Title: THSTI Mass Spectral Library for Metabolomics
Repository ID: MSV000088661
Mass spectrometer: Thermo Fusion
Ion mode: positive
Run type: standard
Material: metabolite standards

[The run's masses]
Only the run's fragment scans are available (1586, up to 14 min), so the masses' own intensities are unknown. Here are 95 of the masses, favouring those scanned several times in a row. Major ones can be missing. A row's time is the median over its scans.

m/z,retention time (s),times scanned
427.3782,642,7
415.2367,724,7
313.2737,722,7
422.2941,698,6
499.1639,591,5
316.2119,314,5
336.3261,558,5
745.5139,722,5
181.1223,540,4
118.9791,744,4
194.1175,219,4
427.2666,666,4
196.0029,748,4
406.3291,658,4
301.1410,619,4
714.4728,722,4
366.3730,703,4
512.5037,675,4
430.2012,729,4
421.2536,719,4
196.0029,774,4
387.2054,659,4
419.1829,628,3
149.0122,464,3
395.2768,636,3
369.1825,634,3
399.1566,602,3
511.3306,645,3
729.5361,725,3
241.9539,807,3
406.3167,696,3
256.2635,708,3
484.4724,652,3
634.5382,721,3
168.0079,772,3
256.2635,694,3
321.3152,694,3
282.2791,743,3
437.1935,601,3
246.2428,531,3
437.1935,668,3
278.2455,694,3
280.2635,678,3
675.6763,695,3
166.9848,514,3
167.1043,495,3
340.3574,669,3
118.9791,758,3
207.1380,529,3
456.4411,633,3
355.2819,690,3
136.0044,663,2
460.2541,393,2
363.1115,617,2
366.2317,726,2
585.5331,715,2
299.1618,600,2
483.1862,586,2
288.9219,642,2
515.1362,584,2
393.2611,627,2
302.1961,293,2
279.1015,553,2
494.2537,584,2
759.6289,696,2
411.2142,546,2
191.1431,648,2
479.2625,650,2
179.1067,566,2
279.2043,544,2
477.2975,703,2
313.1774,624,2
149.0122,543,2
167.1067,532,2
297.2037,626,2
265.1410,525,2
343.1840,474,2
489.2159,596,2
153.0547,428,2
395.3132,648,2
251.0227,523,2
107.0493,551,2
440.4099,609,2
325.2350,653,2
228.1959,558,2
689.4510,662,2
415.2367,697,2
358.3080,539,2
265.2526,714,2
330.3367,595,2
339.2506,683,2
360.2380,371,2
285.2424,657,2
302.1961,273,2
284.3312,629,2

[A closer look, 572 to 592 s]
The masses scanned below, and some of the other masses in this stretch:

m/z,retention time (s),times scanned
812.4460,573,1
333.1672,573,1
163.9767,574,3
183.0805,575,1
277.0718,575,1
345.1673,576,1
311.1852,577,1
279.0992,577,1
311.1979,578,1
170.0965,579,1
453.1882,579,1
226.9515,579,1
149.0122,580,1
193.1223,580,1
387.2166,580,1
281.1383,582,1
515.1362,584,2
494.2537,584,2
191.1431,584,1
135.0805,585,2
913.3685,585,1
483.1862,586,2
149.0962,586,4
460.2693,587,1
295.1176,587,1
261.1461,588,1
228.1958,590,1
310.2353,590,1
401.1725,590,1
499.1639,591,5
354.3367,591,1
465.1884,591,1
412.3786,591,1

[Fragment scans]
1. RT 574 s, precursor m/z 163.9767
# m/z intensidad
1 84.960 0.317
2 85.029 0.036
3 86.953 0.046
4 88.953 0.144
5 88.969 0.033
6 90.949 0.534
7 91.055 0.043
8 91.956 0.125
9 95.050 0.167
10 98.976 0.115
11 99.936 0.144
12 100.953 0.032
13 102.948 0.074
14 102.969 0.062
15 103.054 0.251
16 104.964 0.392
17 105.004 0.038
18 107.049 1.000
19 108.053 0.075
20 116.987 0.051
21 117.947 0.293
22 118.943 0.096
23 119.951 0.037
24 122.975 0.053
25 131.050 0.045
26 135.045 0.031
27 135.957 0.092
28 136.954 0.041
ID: Reads as inorganic or metal-containing ion. (p = 0.80)

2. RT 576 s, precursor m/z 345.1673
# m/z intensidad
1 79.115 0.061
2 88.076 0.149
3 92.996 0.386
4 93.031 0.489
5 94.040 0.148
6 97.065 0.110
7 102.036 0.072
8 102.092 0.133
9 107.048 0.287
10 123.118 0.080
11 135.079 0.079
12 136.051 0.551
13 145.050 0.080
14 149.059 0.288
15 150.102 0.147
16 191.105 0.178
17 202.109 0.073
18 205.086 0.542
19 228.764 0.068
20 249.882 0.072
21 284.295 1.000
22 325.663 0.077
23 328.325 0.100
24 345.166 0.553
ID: Ion formula probably C18H26NaO5+. This ion alone may not settle the call. (p = 0.55).
Peak formulas, by exact mass: m/z 92.996 C3H2NaO2+; m/z 93.031 C4H6NaO+; m/z 97.065 C6H9O+; m/z 107.048 C5H8NaO+; m/z 123.118 C9H15+; m/z 135.079 C7H12NaO+; m/z 145.050 C6H9O4+; m/z 149.059 C7H10NaO2+ loss of C11H16O3; m/z 191.105 C10H16NaO2+ loss of C8H10O3; m/z 205.086 C12H13O3+ loss of C6H13NaO2; m/z 345.166 precursor

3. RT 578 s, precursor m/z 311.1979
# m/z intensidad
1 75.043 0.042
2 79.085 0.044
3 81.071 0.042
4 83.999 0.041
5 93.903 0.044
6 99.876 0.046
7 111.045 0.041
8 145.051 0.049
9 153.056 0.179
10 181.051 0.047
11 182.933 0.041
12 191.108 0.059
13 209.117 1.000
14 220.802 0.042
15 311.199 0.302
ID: The ion is C19H28NaO2+. This ion alone may not settle the call. Much of the strong signal is not assigned to this ion.

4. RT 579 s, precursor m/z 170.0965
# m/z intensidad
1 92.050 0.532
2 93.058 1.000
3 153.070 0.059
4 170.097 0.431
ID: The ion is C12H12N+. (p = 1.00). Likely class: Benzene and substituted derivatives.
Peak formulas, by exact mass: m/z 92.050 C6H6N+ loss of C6H6; m/z 93.058 C6H7N+•; m/z 153.070 C12H9+ loss of NH3; m/z 170.097 precursor

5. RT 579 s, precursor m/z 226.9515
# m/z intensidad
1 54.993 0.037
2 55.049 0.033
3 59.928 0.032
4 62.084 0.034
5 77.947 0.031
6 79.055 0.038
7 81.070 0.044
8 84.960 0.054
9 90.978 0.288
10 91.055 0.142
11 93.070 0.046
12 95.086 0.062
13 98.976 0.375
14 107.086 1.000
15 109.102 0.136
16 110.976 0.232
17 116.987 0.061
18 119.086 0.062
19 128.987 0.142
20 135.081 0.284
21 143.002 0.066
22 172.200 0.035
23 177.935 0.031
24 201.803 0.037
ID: Reads as salt cluster ion. A better scan would help confirm this. (p = 0.92)

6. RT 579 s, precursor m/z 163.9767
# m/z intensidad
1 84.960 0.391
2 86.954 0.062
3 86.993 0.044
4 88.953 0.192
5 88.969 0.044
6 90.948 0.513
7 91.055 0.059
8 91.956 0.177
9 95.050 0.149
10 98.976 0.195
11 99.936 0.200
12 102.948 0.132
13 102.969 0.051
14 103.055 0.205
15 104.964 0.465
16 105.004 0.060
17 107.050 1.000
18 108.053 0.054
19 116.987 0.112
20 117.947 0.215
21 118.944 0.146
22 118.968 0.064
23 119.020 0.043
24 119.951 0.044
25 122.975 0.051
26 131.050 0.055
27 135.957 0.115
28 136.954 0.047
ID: Reads as inorganic or metal-containing ion. (p = 0.80)

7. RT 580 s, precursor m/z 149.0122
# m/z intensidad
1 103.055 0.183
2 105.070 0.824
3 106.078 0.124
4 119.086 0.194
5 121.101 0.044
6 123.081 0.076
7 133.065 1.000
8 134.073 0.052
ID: Reads as inorganic or metal-containing ion. A better scan would help confirm this. (p = 0.78)

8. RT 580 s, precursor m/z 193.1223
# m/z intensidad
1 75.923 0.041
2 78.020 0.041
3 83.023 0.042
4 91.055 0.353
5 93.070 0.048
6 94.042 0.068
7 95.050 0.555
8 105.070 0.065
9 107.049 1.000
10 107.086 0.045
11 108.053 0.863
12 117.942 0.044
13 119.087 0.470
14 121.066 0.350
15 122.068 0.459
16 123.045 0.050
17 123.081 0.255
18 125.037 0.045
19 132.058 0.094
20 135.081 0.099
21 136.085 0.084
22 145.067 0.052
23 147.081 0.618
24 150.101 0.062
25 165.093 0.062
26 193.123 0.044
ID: The ion is C12H17O2+. (p = 1.00).
Peak formulas, by exact mass: m/z 91.055 C7H7+ loss of C5H10O2; m/z 93.070 C7H9+ loss of C5H8O2; m/z 95.050 C6H7O+ loss of C6H10O; m/z 105.070 C8H9+ loss of C4H8O2; m/z 107.049 C7H7O+ loss of C5H10O; m/z 107.086 C8H11+ loss of C4H6O2; m/z 119.087 C9H11+ loss of C3H6O2; m/z 121.066 C8H9O+ loss of C4H8O; m/z 123.045 C7H7O2+ loss of C5H10; m/z 123.081 C8H11O+ loss of C4H6O; m/z 135.081 C9H11O+ loss of C3H6O; m/z 147.081 C10H11O+ loss of C2H6O; m/z 193.123 precursor

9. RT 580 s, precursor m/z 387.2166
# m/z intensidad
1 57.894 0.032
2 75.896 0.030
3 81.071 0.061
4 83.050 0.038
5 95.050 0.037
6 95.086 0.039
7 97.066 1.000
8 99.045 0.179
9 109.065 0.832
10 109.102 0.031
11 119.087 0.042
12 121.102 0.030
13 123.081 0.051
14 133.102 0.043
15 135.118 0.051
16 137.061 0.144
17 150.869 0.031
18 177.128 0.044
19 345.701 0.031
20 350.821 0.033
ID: C23H31O5+; most likely C23H30O5 as [M+H]+. No structure assigned. (p = 0.96). Likely class: Steroids and steroid derivatives.
Chance of each structure for C23H30O5 [M+H]+: Epoxideoxycorticosterone acetate, CC(=O)OCC(=O)C12OC1CC1C3CCC4=CC(=O)CCC4(C)C3CCC12C (26%); CC1OC2(C(=O)C=O)CCC3(O1)C1CCC4=CC(=O)CCC4(C)C1CCC23C (9%); CC12CCC(=O)C=C1CCC1C2CCC2(C)C1CCC21CC(C(=O)O)C(=O)O1 (8%); CC12CCC(=O)C=C1CCC1C2CCC2(C)C(C(=O)C(O)CC(=O)O)=CCC12 (5%); CC(=O)OCC(=O)C1C(=O)CC2C3CCC4=CC(=O)CCC4(C)C3CCC12C (in silico) (3%); something else (49%)
Peak formulas, by exact mass: m/z 81.071 C6H9+; m/z 97.066 C6H9O+; m/z 99.045 C5H7O2+; m/z 109.065 C7H9O+; m/z 119.087 C9H11+; m/z 123.081 C8H11O+; m/z 133.102 C10H13+; m/z 135.118 C10H15+; m/z 137.061 C8H9O2+; m/z 177.128 C12H17O+

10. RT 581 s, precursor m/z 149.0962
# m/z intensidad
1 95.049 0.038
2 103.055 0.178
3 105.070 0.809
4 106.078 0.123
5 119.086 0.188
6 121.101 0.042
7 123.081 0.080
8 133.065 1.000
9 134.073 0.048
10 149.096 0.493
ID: The ion is C10H13O+. (p = 1.00).
Peak formulas, by exact mass: m/z 103.055 C8H7+ loss of C2H6O; m/z 105.070 C8H9+ loss of C2H4O; m/z 106.078 C8H10+•; m/z 119.086 C9H11+ loss of CH2O; m/z 121.101 C9H13+ loss of CO; m/z 123.081 C8H11O+ loss of C2H2; m/z 133.065 C9H9O+ loss of CH4; m/z 149.096 precursor

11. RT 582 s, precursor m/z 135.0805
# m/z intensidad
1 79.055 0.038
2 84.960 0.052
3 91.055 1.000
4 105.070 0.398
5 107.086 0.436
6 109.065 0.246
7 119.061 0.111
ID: The ion is C9H11O+. (p = 1.00).
Peak formulas, by exact mass: m/z 91.055 C7H7+ loss of C2H4O; m/z 105.070 C8H9+ loss of CH2O; m/z 107.086 C8H11+ loss of CO; m/z 109.065 C7H9O+ loss of C2H2

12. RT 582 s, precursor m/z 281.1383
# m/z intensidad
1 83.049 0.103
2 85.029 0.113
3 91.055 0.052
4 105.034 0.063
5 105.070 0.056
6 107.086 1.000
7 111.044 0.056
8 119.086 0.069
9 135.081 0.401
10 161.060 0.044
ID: The ion is C15H21O5+. (p = 1.00).
Peak formulas, by exact mass: m/z 83.049 C5H7O+ loss of C10H14O4; m/z 85.029 C4H5O2+ loss of C11H16O3; m/z 91.055 C7H7+ loss of C8H14O5; m/z 105.034 C7H5O+ loss of C8H16O4; m/z 105.070 C8H9+ loss of C7H12O5; m/z 107.086 C8H11+ loss of C7H10O5; m/z 111.044 C6H7O2+ loss of C9H14O3; m/z 119.086 C9H11+ loss of C6H10O5; m/z 135.081 C9H11O+ loss of C6H10O4; m/z 161.060 C10H9O2+ loss of C5H12O3

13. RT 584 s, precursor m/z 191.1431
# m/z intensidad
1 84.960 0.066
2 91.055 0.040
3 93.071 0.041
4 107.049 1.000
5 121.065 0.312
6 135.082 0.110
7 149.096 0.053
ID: The ion is C13H19O+. (p = 1.00).
Peak formulas, by exact mass: m/z 91.055 C7H7+ loss of C6H12O; m/z 93.071 C7H9+ loss of C6H10O; m/z 107.049 C7H7O+ loss of C6H12; m/z 121.065 C8H9O+ loss of C5H10; m/z 135.082 C9H11O+ loss of C4H8; m/z 149.096 C10H13O+ loss of C3H6

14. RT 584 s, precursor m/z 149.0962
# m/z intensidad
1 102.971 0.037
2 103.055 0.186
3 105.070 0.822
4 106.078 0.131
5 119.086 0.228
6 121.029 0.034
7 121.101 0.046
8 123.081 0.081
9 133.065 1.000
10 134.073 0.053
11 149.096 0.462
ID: The ion is C10H13O+. (p = 1.00).
Peak formulas, by exact mass: m/z 103.055 C8H7+ loss of C2H6O; m/z 105.070 C8H9+ loss of C2H4O; m/z 106.078 C8H10+•; m/z 119.086 C9H11+ loss of CH2O; m/z 121.101 C9H13+ loss of CO; m/z 123.081 C8H11O+ loss of C2H2; m/z 133.065 C9H9O+ loss of CH4; m/z 149.096 precursor

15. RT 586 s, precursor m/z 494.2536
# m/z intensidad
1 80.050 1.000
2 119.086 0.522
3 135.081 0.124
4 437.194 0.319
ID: Small ions: 135.081 C9H11O+, 119.086 C9H11+, 80.050 C5H6N+. No confident formula. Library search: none.

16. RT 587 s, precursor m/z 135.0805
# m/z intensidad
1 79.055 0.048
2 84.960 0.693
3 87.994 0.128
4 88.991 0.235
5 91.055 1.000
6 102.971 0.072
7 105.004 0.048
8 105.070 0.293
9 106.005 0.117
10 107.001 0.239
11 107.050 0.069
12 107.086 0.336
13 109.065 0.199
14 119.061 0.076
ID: The ion is C9H11O+. (p = 1.00). Likely class: Benzene and substituted derivatives.
Chance of each structure for C9H10O [M+H]+: 2,4-Dimethylbenzaldehyde, Cc1ccc(C=O)c(C)c1 (8%); 3,4-Dimethylbenzaldehyde, Cc1ccc(C=O)cc1C (5%); something else (87%)
Peak formulas, by exact mass: m/z 79.055 C6H7+ loss of C3H4O; m/z 91.055 C7H7+ loss of C2H4O; m/z 105.070 C8H9+ loss of CH2O; m/z 107.050 C7H7O+ loss of C2H4; m/z 107.086 C8H11+ loss of CO; m/z 109.065 C7H9O+ loss of C2H2

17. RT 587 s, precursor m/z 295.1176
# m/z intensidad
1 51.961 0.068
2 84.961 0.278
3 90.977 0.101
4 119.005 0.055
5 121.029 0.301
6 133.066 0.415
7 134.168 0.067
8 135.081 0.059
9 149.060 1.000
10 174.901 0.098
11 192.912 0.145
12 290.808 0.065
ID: Ion formula probably C15H19O6+. (p = 0.89).
Peak formulas, by exact mass: m/z 121.029 C7H5O2+ loss of C8H14O4; m/z 133.066 C9H9O+ loss of C6H10O5; m/z 135.081 C9H11O+ loss of C6H8O5; m/z 149.060 C9H9O2+ loss of C6H10O4

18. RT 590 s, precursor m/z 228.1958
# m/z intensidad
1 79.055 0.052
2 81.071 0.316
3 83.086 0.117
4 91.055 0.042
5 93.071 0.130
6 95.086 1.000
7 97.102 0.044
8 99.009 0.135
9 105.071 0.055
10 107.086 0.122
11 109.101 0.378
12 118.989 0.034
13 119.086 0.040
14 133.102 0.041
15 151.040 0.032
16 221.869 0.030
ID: The ion is C13H26NO2+. (p = 1.00).
Peak formulas, by exact mass: m/z 79.055 C6H7+; m/z 81.071 C6H9+ loss of C7H17NO2; m/z 83.086 C6H11+ loss of C7H15NO2; m/z 91.055 C7H7+; m/z 93.071 C7H9+; m/z 95.086 C7H11+ loss of C6H15NO2; m/z 97.102 C7H13+ loss of C6H13NO2; m/z 105.071 C8H9+; m/z 107.086 C8H11+; m/z 109.101 C8H13+ loss of C5H13NO2; m/z 133.102 C10H13+

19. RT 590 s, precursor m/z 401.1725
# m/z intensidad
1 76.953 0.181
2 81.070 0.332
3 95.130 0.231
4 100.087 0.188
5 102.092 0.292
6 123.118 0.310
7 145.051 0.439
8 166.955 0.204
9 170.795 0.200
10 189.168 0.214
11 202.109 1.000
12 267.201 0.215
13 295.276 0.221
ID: Small ions: 100.087 C4H10N3+, 81.070 C6H9+. No confident formula. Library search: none.

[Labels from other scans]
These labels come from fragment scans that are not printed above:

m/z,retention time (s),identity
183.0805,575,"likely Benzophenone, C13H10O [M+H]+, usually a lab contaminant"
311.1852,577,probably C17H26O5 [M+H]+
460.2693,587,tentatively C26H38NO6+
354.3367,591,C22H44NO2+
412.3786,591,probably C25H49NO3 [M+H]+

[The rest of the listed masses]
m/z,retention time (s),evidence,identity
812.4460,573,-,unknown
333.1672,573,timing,probably [M+Na]+ of the molecule that gives 311.1852 (C17H26O5)
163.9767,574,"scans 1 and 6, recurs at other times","probably an inorganic or metal-containing ion (perhaps background, or a peak's tail)"
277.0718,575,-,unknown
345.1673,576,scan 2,tentatively C18H26NaO5+
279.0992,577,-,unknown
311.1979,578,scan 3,probably C19H28NaO2+ (the spectrum may be mixed)
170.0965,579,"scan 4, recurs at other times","C12H12N+ (perhaps background, or a peak's tail)"
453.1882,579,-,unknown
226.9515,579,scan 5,probably a salt cluster ion
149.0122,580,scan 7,probably an inorganic or metal-containing ion
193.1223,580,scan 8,C12H17O2+
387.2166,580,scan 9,probably C23H30O5 [M+H]+
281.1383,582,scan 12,C15H21O5+
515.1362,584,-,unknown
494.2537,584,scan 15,unknown
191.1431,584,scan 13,C13H19O+
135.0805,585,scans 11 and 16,C9H11O+
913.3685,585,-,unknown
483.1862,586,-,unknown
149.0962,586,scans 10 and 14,C10H13O+
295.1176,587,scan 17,tentatively C15H19O6+
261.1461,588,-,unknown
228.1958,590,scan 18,C13H26NO2+
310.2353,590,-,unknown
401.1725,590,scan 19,unknown
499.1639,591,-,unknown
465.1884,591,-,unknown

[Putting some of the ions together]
- At 577 s, 2 masses probably come from one molecule, C17H26O5: 311.1852 [M+H]+ and 333.1672 [M+Na]+.